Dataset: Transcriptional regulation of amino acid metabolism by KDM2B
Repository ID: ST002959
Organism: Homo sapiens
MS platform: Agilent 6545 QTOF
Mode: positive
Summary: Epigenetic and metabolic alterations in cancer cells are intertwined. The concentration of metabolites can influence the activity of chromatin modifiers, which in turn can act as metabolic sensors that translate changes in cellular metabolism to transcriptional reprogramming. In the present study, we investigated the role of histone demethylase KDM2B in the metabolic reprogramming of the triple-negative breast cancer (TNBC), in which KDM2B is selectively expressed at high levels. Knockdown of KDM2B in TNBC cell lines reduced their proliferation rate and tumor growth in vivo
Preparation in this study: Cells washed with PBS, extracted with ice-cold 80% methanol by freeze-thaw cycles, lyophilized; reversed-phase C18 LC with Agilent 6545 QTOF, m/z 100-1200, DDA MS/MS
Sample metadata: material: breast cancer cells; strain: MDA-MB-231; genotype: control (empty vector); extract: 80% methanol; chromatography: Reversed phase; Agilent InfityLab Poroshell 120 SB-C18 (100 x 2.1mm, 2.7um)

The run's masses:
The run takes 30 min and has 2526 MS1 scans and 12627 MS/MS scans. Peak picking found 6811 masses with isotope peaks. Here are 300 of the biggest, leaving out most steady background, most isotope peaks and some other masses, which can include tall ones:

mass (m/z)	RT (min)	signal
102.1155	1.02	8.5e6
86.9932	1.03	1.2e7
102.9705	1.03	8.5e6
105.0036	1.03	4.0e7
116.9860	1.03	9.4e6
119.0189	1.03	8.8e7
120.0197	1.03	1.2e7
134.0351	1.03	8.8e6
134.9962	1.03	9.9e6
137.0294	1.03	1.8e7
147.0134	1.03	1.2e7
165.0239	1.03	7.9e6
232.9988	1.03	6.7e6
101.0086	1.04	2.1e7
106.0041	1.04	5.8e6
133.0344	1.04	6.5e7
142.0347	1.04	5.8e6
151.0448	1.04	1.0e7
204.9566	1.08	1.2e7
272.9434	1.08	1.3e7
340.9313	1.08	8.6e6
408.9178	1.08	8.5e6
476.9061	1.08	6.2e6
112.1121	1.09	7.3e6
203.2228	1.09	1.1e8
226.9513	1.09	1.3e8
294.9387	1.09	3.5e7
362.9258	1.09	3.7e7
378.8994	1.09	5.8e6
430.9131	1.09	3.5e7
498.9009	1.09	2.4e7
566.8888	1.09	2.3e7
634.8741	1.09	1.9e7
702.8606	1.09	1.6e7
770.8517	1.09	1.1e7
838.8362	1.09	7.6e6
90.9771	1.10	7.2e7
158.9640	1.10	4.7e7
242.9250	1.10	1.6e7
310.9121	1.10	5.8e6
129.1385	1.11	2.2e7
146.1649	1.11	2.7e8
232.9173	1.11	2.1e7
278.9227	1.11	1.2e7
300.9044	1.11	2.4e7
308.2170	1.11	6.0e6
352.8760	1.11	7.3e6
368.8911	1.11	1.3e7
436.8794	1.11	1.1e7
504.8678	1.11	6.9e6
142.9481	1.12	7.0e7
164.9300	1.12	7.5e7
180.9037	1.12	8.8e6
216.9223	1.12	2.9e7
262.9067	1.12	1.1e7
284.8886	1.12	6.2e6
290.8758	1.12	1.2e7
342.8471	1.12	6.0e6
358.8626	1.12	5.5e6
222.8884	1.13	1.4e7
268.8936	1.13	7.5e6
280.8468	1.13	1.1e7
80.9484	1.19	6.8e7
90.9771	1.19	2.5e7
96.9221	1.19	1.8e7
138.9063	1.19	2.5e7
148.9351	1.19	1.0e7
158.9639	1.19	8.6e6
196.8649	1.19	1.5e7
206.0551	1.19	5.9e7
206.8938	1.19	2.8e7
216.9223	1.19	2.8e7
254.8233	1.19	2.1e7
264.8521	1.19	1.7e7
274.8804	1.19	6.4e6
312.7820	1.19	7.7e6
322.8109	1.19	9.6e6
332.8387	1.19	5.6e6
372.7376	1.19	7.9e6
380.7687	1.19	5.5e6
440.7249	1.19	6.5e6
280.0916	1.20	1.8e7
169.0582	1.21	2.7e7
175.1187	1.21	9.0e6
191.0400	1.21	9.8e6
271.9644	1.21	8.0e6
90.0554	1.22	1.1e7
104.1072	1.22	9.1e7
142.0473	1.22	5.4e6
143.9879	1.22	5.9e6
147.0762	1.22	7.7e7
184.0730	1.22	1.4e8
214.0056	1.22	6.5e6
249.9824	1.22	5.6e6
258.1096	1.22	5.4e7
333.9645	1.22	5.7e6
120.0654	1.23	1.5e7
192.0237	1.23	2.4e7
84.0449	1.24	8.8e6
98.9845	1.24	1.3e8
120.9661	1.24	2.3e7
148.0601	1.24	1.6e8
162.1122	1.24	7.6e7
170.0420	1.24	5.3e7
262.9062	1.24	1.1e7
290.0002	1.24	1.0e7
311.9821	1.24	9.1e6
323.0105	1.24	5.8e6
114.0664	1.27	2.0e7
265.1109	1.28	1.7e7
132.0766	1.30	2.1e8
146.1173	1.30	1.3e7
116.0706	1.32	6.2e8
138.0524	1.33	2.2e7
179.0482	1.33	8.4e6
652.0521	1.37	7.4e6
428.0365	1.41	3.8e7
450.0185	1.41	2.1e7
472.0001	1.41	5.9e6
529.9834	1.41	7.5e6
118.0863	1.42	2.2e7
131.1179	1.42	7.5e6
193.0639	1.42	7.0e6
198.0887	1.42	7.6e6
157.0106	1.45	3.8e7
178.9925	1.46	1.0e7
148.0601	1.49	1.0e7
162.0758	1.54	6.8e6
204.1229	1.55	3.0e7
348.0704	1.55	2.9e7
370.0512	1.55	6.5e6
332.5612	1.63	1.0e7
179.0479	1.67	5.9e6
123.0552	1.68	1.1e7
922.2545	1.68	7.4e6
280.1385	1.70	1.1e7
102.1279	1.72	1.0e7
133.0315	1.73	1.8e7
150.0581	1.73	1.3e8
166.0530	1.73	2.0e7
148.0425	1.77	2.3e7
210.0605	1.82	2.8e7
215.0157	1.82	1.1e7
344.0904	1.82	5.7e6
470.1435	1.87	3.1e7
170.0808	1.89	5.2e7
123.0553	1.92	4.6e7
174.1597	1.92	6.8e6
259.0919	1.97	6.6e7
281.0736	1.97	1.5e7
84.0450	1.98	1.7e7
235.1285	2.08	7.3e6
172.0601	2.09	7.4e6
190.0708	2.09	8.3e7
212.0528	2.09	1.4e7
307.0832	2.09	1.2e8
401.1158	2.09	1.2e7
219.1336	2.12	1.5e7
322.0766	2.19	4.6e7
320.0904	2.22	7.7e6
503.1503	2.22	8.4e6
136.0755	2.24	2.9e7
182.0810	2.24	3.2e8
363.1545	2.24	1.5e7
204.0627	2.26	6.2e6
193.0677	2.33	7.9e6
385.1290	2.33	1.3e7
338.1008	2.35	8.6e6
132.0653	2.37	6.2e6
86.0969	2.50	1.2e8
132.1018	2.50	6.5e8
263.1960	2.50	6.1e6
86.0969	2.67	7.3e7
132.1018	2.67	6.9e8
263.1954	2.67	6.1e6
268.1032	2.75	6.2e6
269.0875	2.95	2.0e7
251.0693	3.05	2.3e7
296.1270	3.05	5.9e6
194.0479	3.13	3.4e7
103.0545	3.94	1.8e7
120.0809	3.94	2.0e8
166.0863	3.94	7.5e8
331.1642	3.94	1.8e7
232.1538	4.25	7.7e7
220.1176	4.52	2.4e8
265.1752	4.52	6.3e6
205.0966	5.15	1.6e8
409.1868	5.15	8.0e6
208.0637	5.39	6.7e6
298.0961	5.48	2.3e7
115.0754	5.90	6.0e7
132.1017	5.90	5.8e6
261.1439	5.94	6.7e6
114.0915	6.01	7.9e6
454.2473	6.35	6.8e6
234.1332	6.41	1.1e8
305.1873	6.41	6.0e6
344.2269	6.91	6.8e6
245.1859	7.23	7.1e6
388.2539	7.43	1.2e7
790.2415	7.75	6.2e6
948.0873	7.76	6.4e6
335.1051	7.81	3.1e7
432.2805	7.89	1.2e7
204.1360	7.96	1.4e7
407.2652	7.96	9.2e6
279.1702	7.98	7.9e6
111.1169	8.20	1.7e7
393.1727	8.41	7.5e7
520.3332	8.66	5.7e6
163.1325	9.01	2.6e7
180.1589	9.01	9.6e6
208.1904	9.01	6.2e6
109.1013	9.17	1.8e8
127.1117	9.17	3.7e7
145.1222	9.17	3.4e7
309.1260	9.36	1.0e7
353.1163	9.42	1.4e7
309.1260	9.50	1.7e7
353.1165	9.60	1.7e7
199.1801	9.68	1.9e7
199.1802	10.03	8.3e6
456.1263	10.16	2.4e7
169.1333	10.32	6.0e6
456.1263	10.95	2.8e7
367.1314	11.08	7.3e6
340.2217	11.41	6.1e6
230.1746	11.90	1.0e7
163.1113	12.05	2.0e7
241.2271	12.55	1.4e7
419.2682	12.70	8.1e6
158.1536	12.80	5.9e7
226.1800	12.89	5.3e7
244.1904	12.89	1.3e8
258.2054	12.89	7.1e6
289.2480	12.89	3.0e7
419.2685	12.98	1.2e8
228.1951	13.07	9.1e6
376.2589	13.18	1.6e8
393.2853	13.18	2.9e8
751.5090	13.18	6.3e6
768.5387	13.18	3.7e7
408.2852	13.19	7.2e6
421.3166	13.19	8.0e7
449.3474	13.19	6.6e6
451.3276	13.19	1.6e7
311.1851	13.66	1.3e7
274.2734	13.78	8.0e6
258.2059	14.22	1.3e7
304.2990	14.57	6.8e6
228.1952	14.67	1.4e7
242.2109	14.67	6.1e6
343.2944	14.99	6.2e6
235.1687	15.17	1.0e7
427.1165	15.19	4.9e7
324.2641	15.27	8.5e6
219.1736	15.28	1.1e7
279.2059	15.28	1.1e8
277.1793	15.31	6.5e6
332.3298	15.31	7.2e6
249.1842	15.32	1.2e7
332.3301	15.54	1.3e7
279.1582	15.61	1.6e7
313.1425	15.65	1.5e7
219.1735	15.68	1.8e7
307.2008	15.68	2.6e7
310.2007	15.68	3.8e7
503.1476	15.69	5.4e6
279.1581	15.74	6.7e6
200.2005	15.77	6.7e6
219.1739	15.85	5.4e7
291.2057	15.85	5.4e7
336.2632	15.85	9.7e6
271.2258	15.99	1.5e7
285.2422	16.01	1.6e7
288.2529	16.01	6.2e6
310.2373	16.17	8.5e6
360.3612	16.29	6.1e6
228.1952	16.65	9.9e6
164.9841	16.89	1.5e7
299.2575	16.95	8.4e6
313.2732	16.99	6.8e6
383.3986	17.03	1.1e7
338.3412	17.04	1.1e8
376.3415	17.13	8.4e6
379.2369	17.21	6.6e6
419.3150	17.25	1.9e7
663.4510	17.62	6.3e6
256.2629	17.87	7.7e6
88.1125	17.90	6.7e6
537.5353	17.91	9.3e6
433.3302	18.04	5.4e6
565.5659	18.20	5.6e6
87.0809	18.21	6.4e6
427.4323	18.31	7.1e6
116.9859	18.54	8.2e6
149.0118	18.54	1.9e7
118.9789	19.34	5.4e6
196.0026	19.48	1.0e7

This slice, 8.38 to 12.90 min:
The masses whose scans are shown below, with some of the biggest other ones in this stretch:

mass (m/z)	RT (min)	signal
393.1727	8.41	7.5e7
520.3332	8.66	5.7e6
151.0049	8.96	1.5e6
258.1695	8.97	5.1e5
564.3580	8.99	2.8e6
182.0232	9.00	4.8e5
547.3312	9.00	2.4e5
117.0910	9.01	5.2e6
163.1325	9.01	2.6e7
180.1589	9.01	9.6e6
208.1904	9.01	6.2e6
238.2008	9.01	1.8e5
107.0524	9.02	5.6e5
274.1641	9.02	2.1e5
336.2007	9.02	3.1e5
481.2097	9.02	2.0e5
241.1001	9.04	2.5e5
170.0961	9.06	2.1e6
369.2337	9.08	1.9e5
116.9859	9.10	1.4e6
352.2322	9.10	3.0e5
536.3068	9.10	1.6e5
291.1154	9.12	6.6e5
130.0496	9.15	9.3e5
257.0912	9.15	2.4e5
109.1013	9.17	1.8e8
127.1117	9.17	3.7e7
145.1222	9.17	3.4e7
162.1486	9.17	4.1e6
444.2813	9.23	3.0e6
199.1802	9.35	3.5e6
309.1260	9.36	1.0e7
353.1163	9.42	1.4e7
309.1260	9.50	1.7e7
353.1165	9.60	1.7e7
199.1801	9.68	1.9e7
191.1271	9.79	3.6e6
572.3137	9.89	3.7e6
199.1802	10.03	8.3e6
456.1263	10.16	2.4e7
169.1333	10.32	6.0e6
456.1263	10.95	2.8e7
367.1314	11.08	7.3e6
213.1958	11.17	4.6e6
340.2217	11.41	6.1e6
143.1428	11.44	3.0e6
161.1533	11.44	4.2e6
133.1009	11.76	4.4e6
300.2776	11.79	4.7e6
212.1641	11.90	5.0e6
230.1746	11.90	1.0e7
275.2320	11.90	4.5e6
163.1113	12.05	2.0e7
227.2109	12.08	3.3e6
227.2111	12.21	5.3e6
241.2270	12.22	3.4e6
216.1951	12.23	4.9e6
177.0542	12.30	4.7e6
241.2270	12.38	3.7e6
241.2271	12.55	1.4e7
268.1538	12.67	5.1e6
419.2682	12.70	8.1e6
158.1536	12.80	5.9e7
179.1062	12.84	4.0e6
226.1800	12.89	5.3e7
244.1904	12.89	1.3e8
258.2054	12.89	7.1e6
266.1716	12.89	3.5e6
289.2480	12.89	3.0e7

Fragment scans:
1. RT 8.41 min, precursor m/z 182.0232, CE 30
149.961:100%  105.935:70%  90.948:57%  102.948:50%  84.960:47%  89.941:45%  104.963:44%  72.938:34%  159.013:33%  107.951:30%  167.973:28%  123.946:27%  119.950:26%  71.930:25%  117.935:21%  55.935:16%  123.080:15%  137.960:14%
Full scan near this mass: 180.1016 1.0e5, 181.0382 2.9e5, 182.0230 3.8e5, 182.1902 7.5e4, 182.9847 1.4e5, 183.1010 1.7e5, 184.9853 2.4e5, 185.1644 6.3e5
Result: Likely inorganic or metal-containing ion. Confidence 0.80.

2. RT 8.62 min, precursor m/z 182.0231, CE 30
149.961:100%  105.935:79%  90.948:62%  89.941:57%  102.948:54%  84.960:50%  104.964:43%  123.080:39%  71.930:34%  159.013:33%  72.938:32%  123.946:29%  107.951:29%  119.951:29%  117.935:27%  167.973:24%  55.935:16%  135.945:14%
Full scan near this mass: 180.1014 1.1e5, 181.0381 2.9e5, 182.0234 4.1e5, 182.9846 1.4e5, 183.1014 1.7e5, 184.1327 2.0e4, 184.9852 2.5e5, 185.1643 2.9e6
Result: Likely inorganic or metal-containing ion. Confidence 0.80.

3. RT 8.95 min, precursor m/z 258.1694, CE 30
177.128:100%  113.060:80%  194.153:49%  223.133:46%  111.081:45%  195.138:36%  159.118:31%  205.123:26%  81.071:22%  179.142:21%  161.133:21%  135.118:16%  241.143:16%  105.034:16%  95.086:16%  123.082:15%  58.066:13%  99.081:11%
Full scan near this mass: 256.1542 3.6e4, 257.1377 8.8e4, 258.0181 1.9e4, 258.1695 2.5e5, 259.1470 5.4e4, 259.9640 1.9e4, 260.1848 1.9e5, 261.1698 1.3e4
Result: Likely formula C13H20O4 ([M+NH4]+, ion C13H24NO4+). Confidence 0.81.
Peak formulas, by exact mass: 241.143: C13H21O4+ (NH3 lost) | 205.123: C13H17O2+ (2 H2O + NH3 lost) | 195.138: C12H19O2+ (CH5NO2 lost) | 177.128: C12H17O+ | 161.133: C12H17+ | 159.118: C12H15+ | 135.118: C10H15+ (C3H9NO4 lost) | 123.082: C8H11O+ (C5H13NO3 lost) | 113.060: C6H9O2+ (C7H15NO2 lost) | 111.081: C7H11O+ (C6H13NO3 lost) | 105.034: C7H5O+ | 99.081: C6H11O+ (C7H13NO3 lost) | 95.086: C7H11+ (C6H13NO4 lost) | 81.071: C6H9+ (C7H15NO4 lost)

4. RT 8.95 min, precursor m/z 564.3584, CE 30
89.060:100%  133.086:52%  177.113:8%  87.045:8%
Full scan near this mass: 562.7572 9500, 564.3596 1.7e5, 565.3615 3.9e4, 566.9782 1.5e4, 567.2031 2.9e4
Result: [M+NH4]+ of C24H50O13. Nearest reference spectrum dodecaethylene glycol, OCCOCCOCCOCCOCCOCCOCCOCCOCCOCCOCCOCCO; the fit is partial, so an isomer is as likely. Class: Organic oxygen compounds / Organooxygen compounds.
Peak formulas, by exact mass: 177.113: C8H17O4+ | 133.086: C6H13O3+ | 89.060: C4H9O2+ | 87.045: C4H7O2+

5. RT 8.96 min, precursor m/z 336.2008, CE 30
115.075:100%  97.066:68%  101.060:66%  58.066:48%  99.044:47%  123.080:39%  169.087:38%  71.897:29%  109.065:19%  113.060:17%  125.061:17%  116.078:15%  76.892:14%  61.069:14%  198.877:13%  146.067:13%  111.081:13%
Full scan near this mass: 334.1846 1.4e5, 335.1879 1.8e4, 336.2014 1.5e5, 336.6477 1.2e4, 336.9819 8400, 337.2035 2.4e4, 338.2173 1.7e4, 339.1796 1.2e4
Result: Ion formula C15H30NO7+; adduct and structure open. Confidence 0.95.
Peak formulas, by exact mass: 169.087: C9H13O3+ | 125.061: C7H9O2+ | 123.080: C8H11O+ | 115.075: C6H11O2+ | 113.060: C6H9O2+ | 111.081: C7H11O+ | 109.065: C7H9O+ | 101.060: C5H9O2+ | 99.044: C5H7O2+ | 97.066: C6H9O+

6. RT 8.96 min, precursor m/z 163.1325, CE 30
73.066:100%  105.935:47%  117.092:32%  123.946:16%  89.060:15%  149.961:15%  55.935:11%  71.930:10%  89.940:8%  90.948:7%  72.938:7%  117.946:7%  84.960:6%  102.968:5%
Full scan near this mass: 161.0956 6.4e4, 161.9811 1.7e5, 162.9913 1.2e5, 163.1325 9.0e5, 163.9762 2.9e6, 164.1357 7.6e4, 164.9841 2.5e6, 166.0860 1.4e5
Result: [M+H]+ of C8H18O3, probably Diethylene glycol diethyl ether, CCOCCOCCOCC. Confidence 0.74. Class: Organooxygen compounds.
Peak formulas, by exact mass: 117.092: C6H13O2+ (C2H6O lost) | 89.060: C4H9O2+ (*OCCOCC) | 73.066: C4H9O+ (*CCOCC)
Candidates for C8H18O3 [M+H]+, with the chance of each: Diethylene glycol diethyl ether, CCOCCOCCOCC (0.74) | 3,3-diethoxybutan-2-ol, CCOC(C)(OCC)C(C)O (0.03) | not listed (0.23)

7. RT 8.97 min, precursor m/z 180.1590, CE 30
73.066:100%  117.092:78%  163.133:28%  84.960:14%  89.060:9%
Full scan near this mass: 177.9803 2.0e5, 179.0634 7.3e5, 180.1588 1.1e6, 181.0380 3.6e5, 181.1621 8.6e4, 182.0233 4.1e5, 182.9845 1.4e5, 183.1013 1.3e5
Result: Appears at about the same time as scan 6, and together they fit one molecule, C8H18O3, as [M+H]+ there and [M+NH4]+ here. [M+NH4]+ of C8H18O3, probably Diethylene glycol diethyl ether, CCOCCOCCOCC. Confidence 0.75. Class: Organooxygen compounds.
Peak formulas, by exact mass: 163.133: C8H19O3+ (NH3 lost) | 117.092: C6H13O2+ (*CCOCCOCC) | 89.060: C4H9O2+ (*OCCOCC) | 73.066: C4H9O+ (*CCOCC)
Candidates for C8H18O3 [M+NH4]+, with the chance of each: Diethylene glycol diethyl ether, CCOCCOCCOCC (0.75) | not listed (0.25)

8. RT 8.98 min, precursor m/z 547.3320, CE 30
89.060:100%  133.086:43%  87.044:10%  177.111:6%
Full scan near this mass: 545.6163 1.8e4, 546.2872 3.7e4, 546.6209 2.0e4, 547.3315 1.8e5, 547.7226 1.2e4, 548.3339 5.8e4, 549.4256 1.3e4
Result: Comes out with scan 4, and the two masses fit one molecule, C24H50O13, as [M+NH4]+ there and [M+H]+ here. [M+H]+ of C24H50O13, probably dodecaethylene glycol, OCCOCCOCCOCCOCCOCCOCCOCCOCCOCCOCCOCCO. Confidence 0.83. Class: Organooxygen compounds.
Peak formulas, by exact mass: 133.086: C6H13O3+ (*CCOCCOCCO) | 89.060: C4H9O2+ (*CCOCCO) | 87.044: C4H7O2+
Candidates for C24H50O13 [M+H]+, with the chance of each: dodecaethylene glycol, OCCOCCOCCOCCOCCOCCOCCOCCOCCOCCOCCOCCO (0.83) | not listed (0.17)

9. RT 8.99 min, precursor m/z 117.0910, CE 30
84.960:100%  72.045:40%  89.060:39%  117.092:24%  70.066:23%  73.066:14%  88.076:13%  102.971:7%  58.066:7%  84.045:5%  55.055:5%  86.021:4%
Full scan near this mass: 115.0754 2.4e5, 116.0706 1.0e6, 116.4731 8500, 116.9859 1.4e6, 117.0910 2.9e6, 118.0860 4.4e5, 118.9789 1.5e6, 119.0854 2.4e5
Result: Appears at about the same time as scan 6, whose fragments include this mass, so it may be a piece formed before the scan. From this scan alone: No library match. Formula: undetermined. Losses from the precursor: C2H4 to 89.060. Small ions: 89.060 C4H9O2+, 88.076 C4H10NO+, 73.066 C4H9O+, 72.045 C3H6NO+, 58.066 C3H8N+. Commonly read as 89.060 (polyethylene glycol unit), though other structures fit.

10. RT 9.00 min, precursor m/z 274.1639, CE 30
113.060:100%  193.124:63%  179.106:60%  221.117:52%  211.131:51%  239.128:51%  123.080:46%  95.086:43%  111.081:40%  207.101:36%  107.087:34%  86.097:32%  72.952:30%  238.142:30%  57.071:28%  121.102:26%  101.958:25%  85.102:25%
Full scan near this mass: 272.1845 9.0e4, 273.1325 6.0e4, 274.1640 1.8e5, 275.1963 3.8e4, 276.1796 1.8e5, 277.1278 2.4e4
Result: Ion formula C13H24NO5+; adduct and structure open. A better scan would help confirm this. Confidence 0.97.
Peak formulas, by exact mass: 239.128: C13H19O4+ (H2O + NH3 lost) | 221.117: C13H17O3+ (2 H2O + NH3 lost) | 207.101: C12H15O3+ | 193.124: C12H17O2+ | 123.080: C8H11O+ (C5H13NO4 lost) | 121.102: C9H13+ (C4H11NO5 lost) | 113.060: C6H9O2+ (C7H15NO3 lost) | 111.081: C7H11O+ (C6H13NO4 lost) | 95.086: C7H11+ (C6H13NO5 lost) | 85.102: C6H13+ (C7H11NO5 lost) | 57.071: C4H9+

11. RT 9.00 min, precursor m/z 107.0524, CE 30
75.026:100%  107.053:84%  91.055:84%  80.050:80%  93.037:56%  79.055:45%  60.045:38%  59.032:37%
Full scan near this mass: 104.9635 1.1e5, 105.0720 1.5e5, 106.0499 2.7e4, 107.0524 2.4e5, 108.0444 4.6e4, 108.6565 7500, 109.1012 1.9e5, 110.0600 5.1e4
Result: Likely formula C4H10OS ([M+H]+, ion C4H11OS+).

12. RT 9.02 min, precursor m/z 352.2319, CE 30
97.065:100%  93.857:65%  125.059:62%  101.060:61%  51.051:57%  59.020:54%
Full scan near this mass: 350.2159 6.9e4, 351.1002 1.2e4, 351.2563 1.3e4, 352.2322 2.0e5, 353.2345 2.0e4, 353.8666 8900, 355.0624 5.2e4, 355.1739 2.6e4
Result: Best ion formula, uncertain: C16H34NO7+. A better scan would help confirm this. Confidence 0.77.
Peak formulas, by exact mass: 125.059: C7H9O2+ | 101.060: C5H9O2+ | 97.065: C6H9O+

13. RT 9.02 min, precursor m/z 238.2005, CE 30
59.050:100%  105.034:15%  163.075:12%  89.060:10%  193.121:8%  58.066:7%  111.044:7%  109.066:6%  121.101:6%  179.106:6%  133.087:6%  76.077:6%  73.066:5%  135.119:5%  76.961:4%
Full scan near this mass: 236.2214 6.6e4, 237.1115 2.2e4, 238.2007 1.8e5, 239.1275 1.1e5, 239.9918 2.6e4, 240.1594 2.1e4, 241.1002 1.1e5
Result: Likely formula C11H24O4 ([M+NH4]+, ion C11H28NO4+). Confidence 0.73.
Peak formulas, by exact mass: 121.101: C9H13+ | 109.066: C7H9O+ | 89.060: C4H9O2+ | 73.066: C4H9O+ | 59.050: C3H7O+
Candidates for C11H24O4 [M+NH4]+, with the chance of each: CCOC(C)OCC(C)OC(C)OCC (0.12) | not listed (0.88)

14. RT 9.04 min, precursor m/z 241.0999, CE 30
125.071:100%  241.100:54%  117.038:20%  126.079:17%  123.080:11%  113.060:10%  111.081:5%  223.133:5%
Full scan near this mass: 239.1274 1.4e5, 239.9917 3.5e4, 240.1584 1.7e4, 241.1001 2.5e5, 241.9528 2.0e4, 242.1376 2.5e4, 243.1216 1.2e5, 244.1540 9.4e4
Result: Ion C11H17N2O2S+; neutral C11H16N2O2S, RDBE 5; structure open.
Peak formulas, by exact mass: 241.100: precursor | 125.071: C6H9N2O+ (C5H8OS lost) | 123.080: C8H11O+ (C3H6N2OS lost) | 117.038: C5H9OS+ (C6H8N2O lost) | 113.060: C6H9O2+ (C5H8N2S lost) | 111.081: C7H11O+ (C4H6N2OS lost)

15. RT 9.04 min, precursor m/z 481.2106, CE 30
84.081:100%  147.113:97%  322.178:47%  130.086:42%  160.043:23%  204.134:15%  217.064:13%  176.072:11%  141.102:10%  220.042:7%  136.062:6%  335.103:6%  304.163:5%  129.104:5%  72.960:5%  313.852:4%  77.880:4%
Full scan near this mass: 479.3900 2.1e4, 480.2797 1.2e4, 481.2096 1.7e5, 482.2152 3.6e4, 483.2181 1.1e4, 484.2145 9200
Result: [M+H]+ of C22H32N4O6S; a weak lead is penicilloyl polylysine, CC1(C)SC(C(NC(=O)Cc2ccccc2)C(=O)NCCCCC(N)C(=O)O)NC1C(=O)O or something close to it. Confidence 0.52. Class: Carboxylic acids and derivatives.
Peak formulas, by exact mass: 335.103: C11H19N4O6S+ (C11H14 lost) | 322.178: C16H24N3O4+ (C6H9NO2S lost) | 204.134: C8H18N3O3+ | 176.072: C10H10NO2+ | 160.043: C6H10NO2S+ | 147.113: C6H15N2O2+ | 141.102: C7H13N2O+ | 130.086: C6H12NO2+ | 84.081: C5H10N+
Candidates for C22H32N4O6S [M+H]+, with the chance of each: penicilloyl polylysine, CC1(C)SC(C(NC(=O)Cc2ccccc2)C(=O)NCCCCC(N)C(=O)O)NC1C(=O)O (0.35) | not listed (0.65)

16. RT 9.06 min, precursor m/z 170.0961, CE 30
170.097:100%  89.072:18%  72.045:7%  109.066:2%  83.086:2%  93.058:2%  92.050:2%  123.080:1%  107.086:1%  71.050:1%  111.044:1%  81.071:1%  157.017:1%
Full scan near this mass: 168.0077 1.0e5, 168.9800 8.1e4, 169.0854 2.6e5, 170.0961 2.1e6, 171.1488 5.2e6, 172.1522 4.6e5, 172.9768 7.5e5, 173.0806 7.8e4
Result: Ion formula C12H12N+; adduct and structure open.

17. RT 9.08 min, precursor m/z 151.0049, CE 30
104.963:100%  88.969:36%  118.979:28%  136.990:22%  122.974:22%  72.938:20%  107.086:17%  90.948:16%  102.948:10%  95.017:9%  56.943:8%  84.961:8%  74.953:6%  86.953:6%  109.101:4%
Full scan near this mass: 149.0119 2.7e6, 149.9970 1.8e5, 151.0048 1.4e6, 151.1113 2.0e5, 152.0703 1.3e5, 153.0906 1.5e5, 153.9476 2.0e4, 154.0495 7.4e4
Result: Likely inorganic or metal-containing ion. Confidence 0.80.

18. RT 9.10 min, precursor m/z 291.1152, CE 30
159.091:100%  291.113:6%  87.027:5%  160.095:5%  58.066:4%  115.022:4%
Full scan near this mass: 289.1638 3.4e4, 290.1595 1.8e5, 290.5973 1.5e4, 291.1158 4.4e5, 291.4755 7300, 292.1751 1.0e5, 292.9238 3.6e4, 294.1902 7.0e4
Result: Best ion formula, uncertain: C15H19N2O2S+. This ion alone may not settle the call.

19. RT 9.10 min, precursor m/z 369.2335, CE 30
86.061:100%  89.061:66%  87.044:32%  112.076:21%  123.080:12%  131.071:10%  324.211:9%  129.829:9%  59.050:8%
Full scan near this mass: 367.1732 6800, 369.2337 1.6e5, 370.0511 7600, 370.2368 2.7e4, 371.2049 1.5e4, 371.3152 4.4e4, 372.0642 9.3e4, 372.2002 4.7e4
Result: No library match. Formula: undetermined. Small ions: 131.071 C6H11O3+, 112.076 C6H10NO+, 89.061 C4H9O2+, 87.044 C4H7O2+, 86.061 C4H8NO+, 59.050 C3H7O+. Commonly read as 89.061 (polyethylene glycol unit), though other structures fit.

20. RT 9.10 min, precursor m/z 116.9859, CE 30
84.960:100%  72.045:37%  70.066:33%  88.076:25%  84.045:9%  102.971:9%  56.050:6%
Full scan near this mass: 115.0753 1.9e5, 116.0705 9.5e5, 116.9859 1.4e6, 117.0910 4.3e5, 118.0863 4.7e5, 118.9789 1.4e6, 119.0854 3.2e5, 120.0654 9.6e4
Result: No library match. Formula: undetermined. Losses from the precursor: CH4O to 84.960.

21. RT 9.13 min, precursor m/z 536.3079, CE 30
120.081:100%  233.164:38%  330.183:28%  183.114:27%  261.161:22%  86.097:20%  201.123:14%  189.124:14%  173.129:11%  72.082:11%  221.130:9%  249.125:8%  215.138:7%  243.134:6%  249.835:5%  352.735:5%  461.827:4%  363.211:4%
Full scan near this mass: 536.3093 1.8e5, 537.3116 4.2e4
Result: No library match. Formula: undetermined. Small ions: 120.081 C8H10N+, 86.097 C5H12N+. Commonly read as 120.081 (phenylalanine immonium), 86.097 (leucine or isoleucine immonium), though other structures fit.

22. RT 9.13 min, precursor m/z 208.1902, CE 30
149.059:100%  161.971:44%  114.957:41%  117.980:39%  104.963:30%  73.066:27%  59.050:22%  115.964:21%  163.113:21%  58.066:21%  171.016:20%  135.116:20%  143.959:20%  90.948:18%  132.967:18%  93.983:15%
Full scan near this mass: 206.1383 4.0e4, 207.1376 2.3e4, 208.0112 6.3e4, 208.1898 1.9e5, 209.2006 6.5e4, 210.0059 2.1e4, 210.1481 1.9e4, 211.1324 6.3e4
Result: Best ion formula, uncertain: C10H26NO3+. This ion alone may not settle the call. Much of the strong signal is not assigned to this ion.

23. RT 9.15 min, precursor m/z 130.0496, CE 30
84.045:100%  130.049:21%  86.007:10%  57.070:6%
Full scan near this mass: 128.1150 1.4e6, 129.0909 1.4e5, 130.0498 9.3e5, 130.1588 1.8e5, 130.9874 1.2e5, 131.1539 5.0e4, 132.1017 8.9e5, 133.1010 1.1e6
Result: Ion formula C5H8NO3+; adduct and structure open. Confidence 1.00.
Peak formulas, by exact mass: 130.049: precursor | 84.045: C4H6NO+ (CH2O2 lost)

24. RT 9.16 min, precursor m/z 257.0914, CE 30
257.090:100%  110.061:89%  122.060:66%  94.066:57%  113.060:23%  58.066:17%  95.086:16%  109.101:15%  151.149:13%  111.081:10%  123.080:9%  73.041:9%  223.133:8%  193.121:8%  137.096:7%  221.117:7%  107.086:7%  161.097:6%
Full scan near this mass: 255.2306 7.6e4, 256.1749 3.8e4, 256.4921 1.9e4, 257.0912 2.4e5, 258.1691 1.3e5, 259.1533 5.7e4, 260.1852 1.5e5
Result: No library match. Formula: undetermined. Small ions: 137.096 C9H13O+, 113.060 C6H9O2+, 111.081 C7H11O+, 110.061 C6H8NO+, 109.101 C8H13+, 107.086 C8H11+, 95.086 C7H11+, 94.066 C6H8N+, 58.066 C3H8N+.

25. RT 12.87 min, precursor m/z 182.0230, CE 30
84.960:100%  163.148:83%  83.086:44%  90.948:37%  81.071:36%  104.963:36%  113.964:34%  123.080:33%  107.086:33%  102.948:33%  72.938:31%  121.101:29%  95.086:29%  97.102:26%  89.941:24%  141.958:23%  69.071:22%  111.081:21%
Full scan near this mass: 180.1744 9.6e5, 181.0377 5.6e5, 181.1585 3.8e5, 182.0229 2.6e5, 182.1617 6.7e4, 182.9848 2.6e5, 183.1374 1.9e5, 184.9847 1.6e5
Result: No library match. Formula: undetermined.

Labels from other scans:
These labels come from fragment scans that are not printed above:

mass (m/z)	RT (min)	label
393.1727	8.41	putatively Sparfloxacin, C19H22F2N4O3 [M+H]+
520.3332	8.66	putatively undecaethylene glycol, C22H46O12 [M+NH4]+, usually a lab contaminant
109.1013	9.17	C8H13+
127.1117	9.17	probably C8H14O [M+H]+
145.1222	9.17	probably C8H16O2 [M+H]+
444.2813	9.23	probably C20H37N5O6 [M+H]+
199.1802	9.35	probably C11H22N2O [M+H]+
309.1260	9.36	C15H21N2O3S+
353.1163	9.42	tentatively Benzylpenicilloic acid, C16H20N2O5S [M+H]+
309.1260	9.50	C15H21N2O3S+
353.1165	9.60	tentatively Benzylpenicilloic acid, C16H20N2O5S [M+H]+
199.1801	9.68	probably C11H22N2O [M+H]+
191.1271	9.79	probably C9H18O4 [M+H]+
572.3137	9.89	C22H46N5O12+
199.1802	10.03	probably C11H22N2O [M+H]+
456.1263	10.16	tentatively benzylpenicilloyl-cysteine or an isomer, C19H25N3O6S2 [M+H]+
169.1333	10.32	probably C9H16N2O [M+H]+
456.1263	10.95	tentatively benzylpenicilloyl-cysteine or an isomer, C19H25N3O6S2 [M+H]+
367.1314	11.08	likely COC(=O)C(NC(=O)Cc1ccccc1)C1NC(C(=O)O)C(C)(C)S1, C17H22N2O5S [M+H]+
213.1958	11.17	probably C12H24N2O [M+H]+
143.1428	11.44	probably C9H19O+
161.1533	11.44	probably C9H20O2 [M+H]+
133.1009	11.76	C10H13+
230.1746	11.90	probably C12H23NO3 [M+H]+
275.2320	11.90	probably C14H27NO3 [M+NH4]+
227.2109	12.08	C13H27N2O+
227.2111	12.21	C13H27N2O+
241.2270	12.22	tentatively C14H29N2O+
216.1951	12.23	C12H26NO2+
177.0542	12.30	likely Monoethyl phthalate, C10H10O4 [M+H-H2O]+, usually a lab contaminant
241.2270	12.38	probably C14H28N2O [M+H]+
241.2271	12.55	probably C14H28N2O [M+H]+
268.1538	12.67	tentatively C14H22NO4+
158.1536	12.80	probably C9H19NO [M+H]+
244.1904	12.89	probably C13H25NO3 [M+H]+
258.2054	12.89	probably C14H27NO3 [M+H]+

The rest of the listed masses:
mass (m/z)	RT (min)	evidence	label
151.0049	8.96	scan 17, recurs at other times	probably an inorganic or metal-containing ion (perhaps background, or a peak's tail)
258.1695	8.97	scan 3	probably C13H20O4 [M+NH4]+
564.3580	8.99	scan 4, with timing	probably [M+NH4]+ of the molecule that gives 547.3312 (likely dodecaethylene glycol), usually a lab contaminant
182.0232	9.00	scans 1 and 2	probably an inorganic or metal-containing ion
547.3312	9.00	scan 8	likely dodecaethylene glycol, C24H50O13 [M+H]+, usually a lab contaminant
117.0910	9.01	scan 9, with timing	probably an in-source fragment of the molecule that gives 163.1325 (likely Diethylene glycol diethyl ether), usually a lab contaminant
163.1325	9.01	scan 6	likely Diethylene glycol diethyl ether, C8H18O3 [M+H]+, usually a lab contaminant
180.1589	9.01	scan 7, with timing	probably [M+NH4]+ of the molecule that gives 163.1325 (likely Diethylene glycol diethyl ether), usually a lab contaminant
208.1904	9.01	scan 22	tentatively C10H26NO3+ (the spectrum may be mixed)
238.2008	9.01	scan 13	probably C11H24O4 [M+NH4]+
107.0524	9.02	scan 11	probably C4H10OS [M+H]+
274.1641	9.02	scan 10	probably C13H24NO5+
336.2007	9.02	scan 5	C15H30NO7+
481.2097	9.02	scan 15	tentatively penicilloyl polylysine or an isomer, C22H32N4O6S [M+H]+
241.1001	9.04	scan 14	C11H17N2O2S+
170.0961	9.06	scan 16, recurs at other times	probably C12H12N+ (perhaps background, or a peak's tail)
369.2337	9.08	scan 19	unknown
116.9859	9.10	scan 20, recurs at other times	unknown (perhaps background, or a peak's tail)
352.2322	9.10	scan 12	tentatively C16H34NO7+
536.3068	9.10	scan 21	unknown
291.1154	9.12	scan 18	tentatively C15H19N2O2S+
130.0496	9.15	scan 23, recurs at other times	C5H8NO3+ (perhaps background, or a peak's tail)
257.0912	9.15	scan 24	unknown
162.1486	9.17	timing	probably [M+NH4]+ of the molecule that gives 145.1222 (C8H16O2)
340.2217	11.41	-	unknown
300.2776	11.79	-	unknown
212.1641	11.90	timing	probably [M+H-H2O]+ of the molecule that gives 230.1746 (C12H23NO3)
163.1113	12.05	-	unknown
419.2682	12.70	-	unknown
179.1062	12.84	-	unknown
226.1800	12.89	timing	probably [M+H-H2O]+ of the molecule that gives 244.1904 (C13H25NO3)
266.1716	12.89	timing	probably [M+Na]+ of the molecule that gives 244.1904 (C13H25NO3)
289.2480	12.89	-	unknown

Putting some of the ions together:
- At 9.00 min, 2 masses probably come from one molecule, likely dodecaethylene glycol (C24H50O13), usually a lab contaminant: 547.3312 [M+H]+ and 564.3580 [M+NH4]+.
- At 9.01 min, 3 masses probably come from one molecule, likely Diethylene glycol diethyl ether (C8H18O3), usually a lab contaminant: 163.1325 [M+H]+, 180.1589 [M+NH4]+ and 117.0910 fragment.
- At 9.17 min, 2 masses probably come from one molecule, C8H16O2: 145.1222 [M+H]+ and 162.1486 [M+NH4]+.
- At 11.90 min, 2 masses probably come from one molecule, C12H23NO3: 230.1746 [M+H]+ and 212.1641 [M+H-H2O]+.
- At 12.89 min, 3 masses probably come from one molecule, C13H25NO3: 244.1904 [M+H]+, 266.1716 [M+Na]+ and 226.1800 [M+H-H2O]+.